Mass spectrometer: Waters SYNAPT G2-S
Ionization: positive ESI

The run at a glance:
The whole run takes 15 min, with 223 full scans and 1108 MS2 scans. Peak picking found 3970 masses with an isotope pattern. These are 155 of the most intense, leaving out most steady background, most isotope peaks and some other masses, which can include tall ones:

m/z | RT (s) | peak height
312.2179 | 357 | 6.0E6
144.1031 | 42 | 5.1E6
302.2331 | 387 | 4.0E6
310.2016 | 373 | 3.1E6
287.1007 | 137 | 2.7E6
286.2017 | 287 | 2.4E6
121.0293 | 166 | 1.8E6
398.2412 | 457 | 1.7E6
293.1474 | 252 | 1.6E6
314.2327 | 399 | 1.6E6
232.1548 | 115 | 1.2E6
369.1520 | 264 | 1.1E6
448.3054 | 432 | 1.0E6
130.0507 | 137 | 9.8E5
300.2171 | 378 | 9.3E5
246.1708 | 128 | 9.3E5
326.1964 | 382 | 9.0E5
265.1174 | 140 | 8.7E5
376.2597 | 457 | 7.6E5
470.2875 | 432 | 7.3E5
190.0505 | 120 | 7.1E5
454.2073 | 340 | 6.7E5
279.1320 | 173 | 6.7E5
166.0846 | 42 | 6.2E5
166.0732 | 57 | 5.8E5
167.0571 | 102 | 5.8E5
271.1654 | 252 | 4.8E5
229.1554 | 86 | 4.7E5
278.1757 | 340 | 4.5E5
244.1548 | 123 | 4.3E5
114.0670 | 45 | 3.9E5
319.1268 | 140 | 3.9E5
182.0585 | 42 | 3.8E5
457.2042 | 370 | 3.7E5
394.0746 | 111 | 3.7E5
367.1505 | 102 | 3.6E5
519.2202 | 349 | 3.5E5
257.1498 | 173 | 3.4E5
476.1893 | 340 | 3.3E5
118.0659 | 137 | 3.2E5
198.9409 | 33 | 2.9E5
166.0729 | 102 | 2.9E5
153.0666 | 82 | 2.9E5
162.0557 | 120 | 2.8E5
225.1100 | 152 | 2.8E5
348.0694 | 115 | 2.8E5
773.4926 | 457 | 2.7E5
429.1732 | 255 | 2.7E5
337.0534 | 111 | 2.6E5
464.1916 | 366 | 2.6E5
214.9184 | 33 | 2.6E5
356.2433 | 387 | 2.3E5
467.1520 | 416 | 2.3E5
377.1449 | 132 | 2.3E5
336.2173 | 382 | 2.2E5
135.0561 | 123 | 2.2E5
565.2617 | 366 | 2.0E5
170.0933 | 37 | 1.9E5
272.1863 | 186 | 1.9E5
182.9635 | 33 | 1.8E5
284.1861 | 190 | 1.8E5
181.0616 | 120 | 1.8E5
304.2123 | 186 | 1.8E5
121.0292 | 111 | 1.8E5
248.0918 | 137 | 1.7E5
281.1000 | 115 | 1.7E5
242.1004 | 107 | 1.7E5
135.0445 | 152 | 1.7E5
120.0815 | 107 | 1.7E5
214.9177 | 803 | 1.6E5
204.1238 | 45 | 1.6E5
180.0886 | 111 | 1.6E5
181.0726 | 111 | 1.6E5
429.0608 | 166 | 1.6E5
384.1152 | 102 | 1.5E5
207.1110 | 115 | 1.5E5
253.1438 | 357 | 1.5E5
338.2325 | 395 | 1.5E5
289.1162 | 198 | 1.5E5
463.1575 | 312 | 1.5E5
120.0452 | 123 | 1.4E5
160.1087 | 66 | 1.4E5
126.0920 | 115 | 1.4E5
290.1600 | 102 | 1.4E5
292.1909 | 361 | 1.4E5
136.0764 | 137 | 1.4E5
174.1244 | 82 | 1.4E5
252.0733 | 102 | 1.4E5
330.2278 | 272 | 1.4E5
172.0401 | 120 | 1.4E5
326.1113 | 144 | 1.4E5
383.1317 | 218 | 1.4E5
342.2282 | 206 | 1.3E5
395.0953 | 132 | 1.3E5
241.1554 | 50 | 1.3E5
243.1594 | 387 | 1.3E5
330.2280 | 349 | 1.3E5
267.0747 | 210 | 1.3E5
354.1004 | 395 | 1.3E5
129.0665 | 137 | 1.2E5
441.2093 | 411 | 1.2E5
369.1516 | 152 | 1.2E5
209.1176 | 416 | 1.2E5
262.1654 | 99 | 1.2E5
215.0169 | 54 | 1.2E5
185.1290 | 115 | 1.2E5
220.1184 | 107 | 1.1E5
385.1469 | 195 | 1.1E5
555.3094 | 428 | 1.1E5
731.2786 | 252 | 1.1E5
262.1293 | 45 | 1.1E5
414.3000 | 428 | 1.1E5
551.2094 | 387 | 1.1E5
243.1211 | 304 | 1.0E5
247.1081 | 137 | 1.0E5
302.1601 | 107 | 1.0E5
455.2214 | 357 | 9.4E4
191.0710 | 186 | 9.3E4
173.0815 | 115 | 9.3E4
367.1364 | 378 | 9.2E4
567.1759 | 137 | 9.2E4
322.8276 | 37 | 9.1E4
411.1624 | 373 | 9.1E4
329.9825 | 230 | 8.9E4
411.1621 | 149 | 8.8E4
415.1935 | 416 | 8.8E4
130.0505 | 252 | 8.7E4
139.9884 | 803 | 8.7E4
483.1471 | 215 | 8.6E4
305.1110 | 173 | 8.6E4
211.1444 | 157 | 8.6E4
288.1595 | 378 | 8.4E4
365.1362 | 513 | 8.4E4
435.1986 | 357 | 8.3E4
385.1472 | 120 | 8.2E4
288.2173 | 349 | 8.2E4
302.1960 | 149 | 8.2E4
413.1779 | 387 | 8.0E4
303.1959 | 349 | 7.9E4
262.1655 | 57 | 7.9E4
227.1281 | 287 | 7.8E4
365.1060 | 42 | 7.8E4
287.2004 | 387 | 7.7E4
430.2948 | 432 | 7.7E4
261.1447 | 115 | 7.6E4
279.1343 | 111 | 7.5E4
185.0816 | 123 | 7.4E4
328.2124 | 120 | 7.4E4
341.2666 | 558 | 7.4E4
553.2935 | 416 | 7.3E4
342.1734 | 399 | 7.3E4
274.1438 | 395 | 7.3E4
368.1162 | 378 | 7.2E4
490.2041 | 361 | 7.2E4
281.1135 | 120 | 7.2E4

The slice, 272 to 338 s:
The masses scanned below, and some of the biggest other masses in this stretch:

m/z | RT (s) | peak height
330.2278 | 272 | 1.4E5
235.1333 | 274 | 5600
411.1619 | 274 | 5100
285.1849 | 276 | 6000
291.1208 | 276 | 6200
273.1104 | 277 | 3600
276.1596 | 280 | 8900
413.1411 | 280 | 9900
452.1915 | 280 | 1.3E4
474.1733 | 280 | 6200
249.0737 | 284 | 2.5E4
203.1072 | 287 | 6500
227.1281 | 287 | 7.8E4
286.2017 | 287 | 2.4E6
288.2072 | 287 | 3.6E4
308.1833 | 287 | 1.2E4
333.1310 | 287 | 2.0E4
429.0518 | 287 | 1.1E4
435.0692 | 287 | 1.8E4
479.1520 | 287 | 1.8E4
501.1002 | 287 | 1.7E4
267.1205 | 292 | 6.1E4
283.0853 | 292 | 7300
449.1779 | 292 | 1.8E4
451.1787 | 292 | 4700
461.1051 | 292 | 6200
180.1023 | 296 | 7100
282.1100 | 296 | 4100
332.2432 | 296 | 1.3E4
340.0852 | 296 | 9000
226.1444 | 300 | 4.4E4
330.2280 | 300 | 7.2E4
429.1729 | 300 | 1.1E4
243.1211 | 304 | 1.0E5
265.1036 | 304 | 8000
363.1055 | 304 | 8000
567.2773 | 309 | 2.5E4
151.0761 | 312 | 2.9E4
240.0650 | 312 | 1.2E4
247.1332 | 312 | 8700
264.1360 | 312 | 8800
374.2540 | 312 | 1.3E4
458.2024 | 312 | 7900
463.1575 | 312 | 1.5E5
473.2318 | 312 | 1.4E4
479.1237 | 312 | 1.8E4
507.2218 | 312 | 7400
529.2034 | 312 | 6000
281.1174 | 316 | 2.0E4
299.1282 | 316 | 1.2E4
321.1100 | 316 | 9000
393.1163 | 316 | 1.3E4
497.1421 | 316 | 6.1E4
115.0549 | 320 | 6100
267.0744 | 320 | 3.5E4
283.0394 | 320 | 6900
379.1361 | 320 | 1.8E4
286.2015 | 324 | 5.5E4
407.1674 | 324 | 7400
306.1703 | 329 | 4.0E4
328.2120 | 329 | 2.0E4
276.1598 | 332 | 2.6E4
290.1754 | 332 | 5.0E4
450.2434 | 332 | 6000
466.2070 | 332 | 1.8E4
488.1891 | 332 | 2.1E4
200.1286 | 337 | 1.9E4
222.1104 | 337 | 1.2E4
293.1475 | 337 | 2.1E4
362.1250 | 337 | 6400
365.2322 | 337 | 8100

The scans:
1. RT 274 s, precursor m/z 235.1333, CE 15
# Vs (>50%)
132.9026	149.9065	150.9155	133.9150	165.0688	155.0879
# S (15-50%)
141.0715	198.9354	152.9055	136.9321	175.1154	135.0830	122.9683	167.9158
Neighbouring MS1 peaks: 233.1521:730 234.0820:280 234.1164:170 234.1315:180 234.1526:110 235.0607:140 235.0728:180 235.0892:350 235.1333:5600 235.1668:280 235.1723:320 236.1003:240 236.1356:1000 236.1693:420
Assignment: Not annotated.

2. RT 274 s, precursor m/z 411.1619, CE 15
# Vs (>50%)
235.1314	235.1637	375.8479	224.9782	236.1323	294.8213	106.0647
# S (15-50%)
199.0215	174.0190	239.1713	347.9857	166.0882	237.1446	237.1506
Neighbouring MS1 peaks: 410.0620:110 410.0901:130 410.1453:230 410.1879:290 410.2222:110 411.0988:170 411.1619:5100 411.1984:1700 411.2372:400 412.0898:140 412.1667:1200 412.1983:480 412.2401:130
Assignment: Ion formula probably C18H28NaO9+. This ion alone may not settle the call. Much of the strong signal is not assigned to this ion.

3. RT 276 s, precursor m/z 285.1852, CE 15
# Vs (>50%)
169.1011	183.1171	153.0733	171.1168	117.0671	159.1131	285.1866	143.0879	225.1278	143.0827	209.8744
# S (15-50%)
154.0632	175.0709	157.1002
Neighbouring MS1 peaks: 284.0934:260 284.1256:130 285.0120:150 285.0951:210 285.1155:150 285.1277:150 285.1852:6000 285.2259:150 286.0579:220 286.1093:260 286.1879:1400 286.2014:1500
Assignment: Ion formula probably C19H25O2+. Much of the strong signal is not assigned to this ion.

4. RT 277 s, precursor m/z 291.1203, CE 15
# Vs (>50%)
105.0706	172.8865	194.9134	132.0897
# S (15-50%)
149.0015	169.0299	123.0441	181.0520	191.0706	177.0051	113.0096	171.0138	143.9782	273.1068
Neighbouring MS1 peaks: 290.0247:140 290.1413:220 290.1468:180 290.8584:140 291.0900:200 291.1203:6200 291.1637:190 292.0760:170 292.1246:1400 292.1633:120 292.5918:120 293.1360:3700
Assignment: Low-mass fragments fit 105.0706 C8H9+.

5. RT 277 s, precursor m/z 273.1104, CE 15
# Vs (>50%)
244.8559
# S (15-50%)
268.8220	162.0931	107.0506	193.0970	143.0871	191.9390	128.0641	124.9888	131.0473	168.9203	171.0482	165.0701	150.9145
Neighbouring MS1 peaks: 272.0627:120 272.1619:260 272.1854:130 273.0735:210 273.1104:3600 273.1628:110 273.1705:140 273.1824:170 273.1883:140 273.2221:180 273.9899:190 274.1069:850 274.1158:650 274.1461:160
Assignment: Unknown.

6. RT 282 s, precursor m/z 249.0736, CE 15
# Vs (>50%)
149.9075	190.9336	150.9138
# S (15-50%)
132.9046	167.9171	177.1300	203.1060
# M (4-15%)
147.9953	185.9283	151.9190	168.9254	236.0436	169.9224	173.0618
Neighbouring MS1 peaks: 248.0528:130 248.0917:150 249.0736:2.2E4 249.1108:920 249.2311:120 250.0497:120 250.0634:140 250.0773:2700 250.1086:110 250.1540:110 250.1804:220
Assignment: No annotation.

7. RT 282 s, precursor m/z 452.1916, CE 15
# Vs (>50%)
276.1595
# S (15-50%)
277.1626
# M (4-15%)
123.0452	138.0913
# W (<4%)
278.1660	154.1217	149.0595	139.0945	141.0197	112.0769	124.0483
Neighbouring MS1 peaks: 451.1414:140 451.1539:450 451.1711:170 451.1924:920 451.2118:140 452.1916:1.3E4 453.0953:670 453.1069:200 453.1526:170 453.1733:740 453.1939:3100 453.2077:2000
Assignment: C22H30NO9+; most likely C22H29NO9 as [M+H]+. No structure assigned.
Possible structures for C22H29NO9 [M+H]+ (probability):
O=C(O)C1OC(Oc2cc(CCC=CC(=O)N3CCCCC3)ccc2O)C(O)C(O)C1O (in silico) (0.08)
O=C(O)C1OC(Oc2ccc(CCC=CC(=O)N3CCCCC3)cc2O)C(O)C(O)C1O (in silico) (0.03)
not listed (0.89)
Peak assignments:
123.0452 = C7H7O2+
138.0913 = C8H12NO+
276.1595 = C16H22NO3+

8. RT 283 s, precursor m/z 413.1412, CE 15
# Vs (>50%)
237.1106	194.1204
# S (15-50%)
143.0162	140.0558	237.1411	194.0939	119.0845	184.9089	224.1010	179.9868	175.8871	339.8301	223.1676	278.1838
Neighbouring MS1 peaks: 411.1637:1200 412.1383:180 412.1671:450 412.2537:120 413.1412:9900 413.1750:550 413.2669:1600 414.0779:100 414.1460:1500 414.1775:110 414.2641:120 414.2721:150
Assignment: Neutral losses: C6H8O6 to 237.1106.

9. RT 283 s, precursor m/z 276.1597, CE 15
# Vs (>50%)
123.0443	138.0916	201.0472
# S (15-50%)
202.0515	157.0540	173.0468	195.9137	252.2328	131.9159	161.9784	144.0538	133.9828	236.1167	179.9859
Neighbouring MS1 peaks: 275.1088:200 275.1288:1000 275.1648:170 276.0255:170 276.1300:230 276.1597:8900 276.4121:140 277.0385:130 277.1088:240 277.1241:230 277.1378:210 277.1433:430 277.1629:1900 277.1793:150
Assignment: Elutes with scan 7, which has this ion among its fragments, so it may be a piece broken off in the ion source. From this scan alone: Ion formula probably C16H22NO3+. Much of the strong signal is not assigned to this ion.

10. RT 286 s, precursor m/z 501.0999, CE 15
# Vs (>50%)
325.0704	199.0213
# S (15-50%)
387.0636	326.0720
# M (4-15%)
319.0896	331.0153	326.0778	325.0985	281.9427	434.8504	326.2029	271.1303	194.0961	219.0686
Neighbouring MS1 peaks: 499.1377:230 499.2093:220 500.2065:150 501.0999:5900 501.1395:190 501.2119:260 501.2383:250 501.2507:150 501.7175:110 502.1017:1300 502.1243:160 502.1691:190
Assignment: Ion formula probably C22H22NaO12+.
Peak assignments:
199.0213 = C6H8NaO6+

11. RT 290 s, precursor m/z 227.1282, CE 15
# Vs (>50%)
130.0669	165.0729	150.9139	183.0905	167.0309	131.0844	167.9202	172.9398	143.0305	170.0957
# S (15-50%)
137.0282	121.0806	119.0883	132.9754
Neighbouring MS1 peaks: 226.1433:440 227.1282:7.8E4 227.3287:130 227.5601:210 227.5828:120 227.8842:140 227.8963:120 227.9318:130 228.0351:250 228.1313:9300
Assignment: Ion formula probably C12H19O4+. A better scan would help confirm this. Much of the strong signal is not assigned to this ion.

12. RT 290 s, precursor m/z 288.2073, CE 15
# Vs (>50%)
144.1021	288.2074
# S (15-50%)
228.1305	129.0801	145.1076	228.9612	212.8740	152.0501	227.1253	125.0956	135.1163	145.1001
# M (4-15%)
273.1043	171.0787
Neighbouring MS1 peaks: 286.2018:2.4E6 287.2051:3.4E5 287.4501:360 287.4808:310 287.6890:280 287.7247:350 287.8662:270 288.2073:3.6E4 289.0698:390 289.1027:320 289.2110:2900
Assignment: No confident match or formula.

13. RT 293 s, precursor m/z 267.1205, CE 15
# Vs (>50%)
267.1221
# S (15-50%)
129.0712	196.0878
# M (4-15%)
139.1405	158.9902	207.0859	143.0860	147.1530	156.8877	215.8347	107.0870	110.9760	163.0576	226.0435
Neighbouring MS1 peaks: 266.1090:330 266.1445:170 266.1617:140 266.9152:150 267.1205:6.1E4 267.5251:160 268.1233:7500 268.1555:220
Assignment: Low-mass fragments fit 143.0860 C11H11+, 129.0712 C10H9+, 107.0870 C8H11+.

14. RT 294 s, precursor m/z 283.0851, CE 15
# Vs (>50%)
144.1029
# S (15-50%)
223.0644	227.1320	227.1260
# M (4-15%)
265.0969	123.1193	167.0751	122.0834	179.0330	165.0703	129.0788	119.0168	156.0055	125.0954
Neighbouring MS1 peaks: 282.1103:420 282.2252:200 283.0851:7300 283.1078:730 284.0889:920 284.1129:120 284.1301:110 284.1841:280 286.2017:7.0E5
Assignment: Formula candidates: C11H15N4O3S+, score 0.09. Neutral losses: C2H4O2 to 223.0644. Low-mass fragments fit 144.1029 C7H14NO2+.

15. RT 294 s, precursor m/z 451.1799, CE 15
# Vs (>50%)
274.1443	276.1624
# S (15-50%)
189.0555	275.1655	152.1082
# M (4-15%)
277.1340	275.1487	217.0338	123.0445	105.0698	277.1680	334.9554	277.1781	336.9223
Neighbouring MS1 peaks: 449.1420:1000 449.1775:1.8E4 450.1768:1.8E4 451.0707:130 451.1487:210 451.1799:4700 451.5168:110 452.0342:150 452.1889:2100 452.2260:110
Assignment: C22H28NO9+; most likely C22H27NO9 as [M+H]+. No structure assigned. What was isolated is the M+1 isotope of that ion.

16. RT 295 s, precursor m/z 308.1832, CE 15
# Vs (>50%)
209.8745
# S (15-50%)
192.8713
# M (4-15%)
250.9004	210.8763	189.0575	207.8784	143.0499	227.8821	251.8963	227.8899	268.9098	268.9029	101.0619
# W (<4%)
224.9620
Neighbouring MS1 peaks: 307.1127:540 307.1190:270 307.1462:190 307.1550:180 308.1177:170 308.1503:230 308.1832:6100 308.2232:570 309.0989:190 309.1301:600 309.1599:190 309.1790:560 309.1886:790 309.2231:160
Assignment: Composition C15H27NNaO4+; not identified further. This ion alone may not settle the call. Much of the strong signal is not assigned to this ion.

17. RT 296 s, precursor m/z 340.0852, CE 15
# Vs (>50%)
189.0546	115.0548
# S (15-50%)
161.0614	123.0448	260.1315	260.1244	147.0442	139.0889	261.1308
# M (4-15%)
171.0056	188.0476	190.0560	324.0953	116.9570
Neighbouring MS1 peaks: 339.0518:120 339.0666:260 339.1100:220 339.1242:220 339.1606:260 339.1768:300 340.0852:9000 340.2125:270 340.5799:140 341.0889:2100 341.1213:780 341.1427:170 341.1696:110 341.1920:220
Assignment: Low-mass fragments fit 115.0548 C9H7+.

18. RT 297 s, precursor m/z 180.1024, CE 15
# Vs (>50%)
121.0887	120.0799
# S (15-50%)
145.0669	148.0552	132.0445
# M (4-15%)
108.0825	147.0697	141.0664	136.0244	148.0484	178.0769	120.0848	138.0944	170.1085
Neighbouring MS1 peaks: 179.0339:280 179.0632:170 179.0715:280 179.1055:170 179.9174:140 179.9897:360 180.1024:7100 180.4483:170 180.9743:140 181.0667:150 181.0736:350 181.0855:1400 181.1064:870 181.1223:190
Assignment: Ion formula probably C10H14NO2+.
Peak assignments:
120.0799 = C8H10N+ loss of C2H4O2
132.0445 = C8H6NO+

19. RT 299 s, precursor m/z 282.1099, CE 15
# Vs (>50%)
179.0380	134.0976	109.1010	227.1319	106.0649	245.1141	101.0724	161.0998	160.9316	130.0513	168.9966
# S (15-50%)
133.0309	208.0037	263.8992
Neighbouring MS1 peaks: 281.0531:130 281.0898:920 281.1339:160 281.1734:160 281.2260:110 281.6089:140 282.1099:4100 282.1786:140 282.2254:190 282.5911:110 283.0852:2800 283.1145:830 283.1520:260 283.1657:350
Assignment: Low-mass fragments fit 134.0976 C9H12N+, 101.0724 C4H9N2O+.

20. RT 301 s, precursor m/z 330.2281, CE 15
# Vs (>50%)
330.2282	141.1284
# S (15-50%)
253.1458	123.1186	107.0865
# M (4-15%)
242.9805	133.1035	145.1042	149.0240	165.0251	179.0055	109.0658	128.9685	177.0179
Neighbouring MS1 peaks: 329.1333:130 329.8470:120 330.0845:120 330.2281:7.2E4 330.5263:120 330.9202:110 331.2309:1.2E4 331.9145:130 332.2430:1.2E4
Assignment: Ion formula probably C17H32NO5+. A better scan would help confirm this.

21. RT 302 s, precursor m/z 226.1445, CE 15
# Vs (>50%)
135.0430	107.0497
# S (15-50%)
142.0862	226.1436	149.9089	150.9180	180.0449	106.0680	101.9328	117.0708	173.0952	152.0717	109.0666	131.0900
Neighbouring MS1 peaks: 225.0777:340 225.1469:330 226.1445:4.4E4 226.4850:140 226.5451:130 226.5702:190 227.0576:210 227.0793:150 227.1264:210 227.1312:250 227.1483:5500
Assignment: Ion formula probably C12H20NO3+. Much of the strong signal is not assigned to this ion.

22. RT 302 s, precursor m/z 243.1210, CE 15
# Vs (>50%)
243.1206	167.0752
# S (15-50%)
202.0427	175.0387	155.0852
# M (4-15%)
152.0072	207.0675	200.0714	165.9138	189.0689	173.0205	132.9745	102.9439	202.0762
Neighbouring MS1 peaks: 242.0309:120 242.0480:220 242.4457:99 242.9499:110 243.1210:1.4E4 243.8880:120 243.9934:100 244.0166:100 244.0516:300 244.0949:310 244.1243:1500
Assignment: Unassigned.

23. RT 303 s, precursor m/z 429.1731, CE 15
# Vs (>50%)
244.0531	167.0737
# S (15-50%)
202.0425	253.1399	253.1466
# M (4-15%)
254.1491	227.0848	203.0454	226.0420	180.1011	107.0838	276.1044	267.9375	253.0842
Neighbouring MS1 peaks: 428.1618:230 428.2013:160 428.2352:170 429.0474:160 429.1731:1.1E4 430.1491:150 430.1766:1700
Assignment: Neutral losses: C6H8O6 to 253.1399.

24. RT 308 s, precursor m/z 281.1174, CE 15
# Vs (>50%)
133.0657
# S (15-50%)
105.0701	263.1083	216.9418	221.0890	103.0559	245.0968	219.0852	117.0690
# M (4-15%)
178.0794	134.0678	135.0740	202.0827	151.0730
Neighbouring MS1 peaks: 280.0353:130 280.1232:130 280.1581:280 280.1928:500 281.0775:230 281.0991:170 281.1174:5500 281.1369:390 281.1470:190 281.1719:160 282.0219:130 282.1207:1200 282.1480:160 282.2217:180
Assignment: Ion formula probably C18H17O3+.
Peak assignments:
105.0701 = C8H9+
117.0690 = C9H9+
133.0657 = C9H9O+
245.0968 = C18H13O+ loss of 2 H2O
263.1083 = C18H15O2+ loss of H2O

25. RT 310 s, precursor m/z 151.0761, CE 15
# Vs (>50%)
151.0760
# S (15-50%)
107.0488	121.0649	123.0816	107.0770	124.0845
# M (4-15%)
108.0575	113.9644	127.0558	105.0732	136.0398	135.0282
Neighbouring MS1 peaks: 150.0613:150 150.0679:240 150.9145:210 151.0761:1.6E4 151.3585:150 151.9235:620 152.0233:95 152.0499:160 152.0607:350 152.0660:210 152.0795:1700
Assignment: Ion formula probably C9H11O2+.
Possible structures for C9H10O2 [M+H]+ (probability):
3-(2-hydroxyethenyl)-2-methylphenol, Cc1c(O)cccc1C=CO (0.11)
4,5,6,7-tetrahydro-1-benzofuran-7-carbaldehyde, O=CC1CCCc2ccoc21 (0.06)
CC1=CC=CC2(C=O)OC12C (0.06)
2-(2-Furanyl)-3-methyl-2-butenal, CC(C)=C(C=O)c1ccco1 (0.03)
not listed (0.74)
Peak assignments:
107.0488 = C7H7O+ loss of C2H4O
121.0649 = C8H9O+ loss of CH2O
123.0816 = C8H11O+ loss of CO
151.0760 = precursor

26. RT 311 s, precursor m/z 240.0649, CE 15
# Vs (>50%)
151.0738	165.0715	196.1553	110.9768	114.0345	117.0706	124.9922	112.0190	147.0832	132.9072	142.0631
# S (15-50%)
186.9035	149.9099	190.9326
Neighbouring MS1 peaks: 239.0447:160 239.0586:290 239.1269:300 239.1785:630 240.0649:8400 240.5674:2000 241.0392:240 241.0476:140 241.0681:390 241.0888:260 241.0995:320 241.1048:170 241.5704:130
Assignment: Low-mass fragments fit 117.0706 C9H9+.

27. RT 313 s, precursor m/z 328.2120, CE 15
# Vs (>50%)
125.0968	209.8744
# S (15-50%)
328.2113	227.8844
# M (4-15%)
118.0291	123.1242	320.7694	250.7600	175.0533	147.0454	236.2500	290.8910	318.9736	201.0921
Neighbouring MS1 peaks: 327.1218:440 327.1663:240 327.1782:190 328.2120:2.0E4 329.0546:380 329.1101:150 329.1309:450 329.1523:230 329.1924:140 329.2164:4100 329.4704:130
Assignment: Ion formula probably C17H30NO5+. The call may need more than this one scan.
Peak assignments:
118.0291 = C7H4NO+
125.0968 = C8H13O+
147.0454 = C9H7O2+
328.2113 = precursor

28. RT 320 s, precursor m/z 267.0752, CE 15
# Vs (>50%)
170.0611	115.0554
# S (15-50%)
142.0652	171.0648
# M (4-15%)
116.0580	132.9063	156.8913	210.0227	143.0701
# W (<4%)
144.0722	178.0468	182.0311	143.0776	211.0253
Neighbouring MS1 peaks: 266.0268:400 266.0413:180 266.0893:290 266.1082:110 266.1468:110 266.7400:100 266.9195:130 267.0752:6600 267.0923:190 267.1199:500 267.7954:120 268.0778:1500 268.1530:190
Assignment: Ion formula probably C13H12N2NaO3+.
Possible structures for C13H12N2O3 [M+Na]+ (probability):
2-[3-(1H-indol-2-yl)prop-2-enoylamino]acetic acid, O=C(O)CNC(=O)C=Cc1cc2ccccc2[nH]1 (0.15)
Indolyl-3-acryloylglycine, O=C(O)CNC(=O)C=Cc1c[nH]c2ccccc12 (0.05)
not listed (0.80)
Peak assignments:
115.0554 = C9H7+
142.0652 = C10H8N+
170.0611 = C11H8NO+ loss of C2H4NNaO2

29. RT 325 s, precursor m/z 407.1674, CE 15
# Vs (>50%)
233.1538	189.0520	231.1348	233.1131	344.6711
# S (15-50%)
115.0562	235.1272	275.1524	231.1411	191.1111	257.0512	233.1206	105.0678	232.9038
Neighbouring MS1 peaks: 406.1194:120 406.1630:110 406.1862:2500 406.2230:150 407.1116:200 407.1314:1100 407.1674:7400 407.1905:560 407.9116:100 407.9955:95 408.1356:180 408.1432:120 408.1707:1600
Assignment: Neutral losses: C6H8O6 to 231.1348.

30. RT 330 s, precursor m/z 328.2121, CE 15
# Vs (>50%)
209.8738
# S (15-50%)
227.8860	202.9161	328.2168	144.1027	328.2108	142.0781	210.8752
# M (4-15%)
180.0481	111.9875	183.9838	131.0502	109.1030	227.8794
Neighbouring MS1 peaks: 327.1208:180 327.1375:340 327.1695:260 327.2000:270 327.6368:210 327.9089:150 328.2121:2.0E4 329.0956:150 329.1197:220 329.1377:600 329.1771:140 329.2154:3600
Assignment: Ion formula probably C17H30NO5+. This ion alone may not settle the call. Much of the strong signal is not assigned to this ion.

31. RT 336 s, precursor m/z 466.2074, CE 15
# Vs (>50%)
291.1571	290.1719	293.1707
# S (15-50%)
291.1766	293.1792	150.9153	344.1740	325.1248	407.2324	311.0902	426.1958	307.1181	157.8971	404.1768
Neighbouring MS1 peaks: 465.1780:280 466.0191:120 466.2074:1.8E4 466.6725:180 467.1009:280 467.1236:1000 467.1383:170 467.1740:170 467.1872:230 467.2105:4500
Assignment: Composition C23H32NO9+; not identified further. A better scan would help confirm this.

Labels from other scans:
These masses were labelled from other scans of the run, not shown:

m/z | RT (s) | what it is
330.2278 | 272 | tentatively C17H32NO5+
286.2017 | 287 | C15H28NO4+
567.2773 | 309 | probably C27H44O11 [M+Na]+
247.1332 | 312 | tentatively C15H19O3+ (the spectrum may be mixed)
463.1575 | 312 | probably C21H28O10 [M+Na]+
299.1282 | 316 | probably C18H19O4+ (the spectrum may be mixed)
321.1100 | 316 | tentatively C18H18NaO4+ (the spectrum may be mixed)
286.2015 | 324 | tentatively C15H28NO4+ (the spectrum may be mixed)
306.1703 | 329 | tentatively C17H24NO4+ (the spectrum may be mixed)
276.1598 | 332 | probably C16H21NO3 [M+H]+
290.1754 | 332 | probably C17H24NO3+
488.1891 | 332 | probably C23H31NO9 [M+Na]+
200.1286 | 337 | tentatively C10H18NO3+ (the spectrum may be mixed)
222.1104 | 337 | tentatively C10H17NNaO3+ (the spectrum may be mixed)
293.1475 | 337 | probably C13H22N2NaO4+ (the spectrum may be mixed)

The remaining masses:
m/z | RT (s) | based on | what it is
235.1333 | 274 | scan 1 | unknown
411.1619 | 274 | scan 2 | tentatively C18H28NaO9+ (the spectrum may be mixed)
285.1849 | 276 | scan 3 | tentatively C19H25O2+ (the spectrum may be mixed)
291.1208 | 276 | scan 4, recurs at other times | unknown (perhaps background, or a peak's tail)
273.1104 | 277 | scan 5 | unknown
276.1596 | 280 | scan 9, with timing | C16H22NO3+, probably an in-source fragment of the molecule that gives 452.1915 (C22H29NO9)
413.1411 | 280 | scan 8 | unknown
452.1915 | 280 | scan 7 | probably C22H29NO9 [M+H]+
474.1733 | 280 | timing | probably [M+Na]+ of the molecule that gives 452.1915 (C22H29NO9)
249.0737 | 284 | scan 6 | unknown
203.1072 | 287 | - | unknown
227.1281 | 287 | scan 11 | tentatively C12H19O4+ (the spectrum may be mixed)
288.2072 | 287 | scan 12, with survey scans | probably an isotope peak of 286.2017
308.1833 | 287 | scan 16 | probably C15H27NNaO4+ (the spectrum may be mixed)
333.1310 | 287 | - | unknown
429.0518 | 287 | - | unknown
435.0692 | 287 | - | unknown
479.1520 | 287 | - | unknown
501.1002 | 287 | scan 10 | tentatively C22H22NaO12+
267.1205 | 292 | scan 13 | unknown
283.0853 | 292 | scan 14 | unknown
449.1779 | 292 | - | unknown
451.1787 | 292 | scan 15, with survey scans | probably an isotope peak of 449.1779
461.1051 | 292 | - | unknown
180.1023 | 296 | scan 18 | tentatively C10H14NO2+
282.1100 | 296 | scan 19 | unknown
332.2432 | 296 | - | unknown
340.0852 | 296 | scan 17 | unknown
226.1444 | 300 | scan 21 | tentatively C12H20NO3+ (the spectrum may be mixed)
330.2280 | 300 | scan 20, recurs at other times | tentatively C17H32NO5+ (perhaps background, or a peak's tail)
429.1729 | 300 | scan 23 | unknown
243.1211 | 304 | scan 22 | unknown
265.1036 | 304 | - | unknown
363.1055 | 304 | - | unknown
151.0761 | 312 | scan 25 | tentatively C9H11O2+
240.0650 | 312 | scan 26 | unknown
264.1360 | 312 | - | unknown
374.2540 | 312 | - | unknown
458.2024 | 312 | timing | probably [M+NH4]+ of the molecule that gives 463.1575 (C21H28O10)
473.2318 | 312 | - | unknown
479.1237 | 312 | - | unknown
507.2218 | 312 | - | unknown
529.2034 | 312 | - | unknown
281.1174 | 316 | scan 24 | tentatively C18H17O3+
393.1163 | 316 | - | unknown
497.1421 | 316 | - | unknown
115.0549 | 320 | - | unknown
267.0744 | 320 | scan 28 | tentatively C13H12N2NaO3+
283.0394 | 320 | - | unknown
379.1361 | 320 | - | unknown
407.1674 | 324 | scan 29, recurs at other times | unknown (perhaps background, or a peak's tail)
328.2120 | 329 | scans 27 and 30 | tentatively C17H30NO5+
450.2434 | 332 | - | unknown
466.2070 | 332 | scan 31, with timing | probably [M+H]+ of the molecule that gives 488.1891 (C23H31NO9)
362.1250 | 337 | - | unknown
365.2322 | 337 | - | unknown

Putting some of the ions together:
- At 280 s, 3 masses probably come from one molecule, C22H29NO9: 452.1915 [M+H]+, 474.1733 [M+Na]+ and 276.1596 fragment.
- At 312 s, 2 masses probably come from one molecule, C21H28O10: 463.1575 [M+Na]+ and 458.2024 [M+NH4]+.
- At 332 s, 2 masses probably come from one molecule, C23H31NO9: 488.1891 [M+Na]+ and 466.2070 [M+H]+.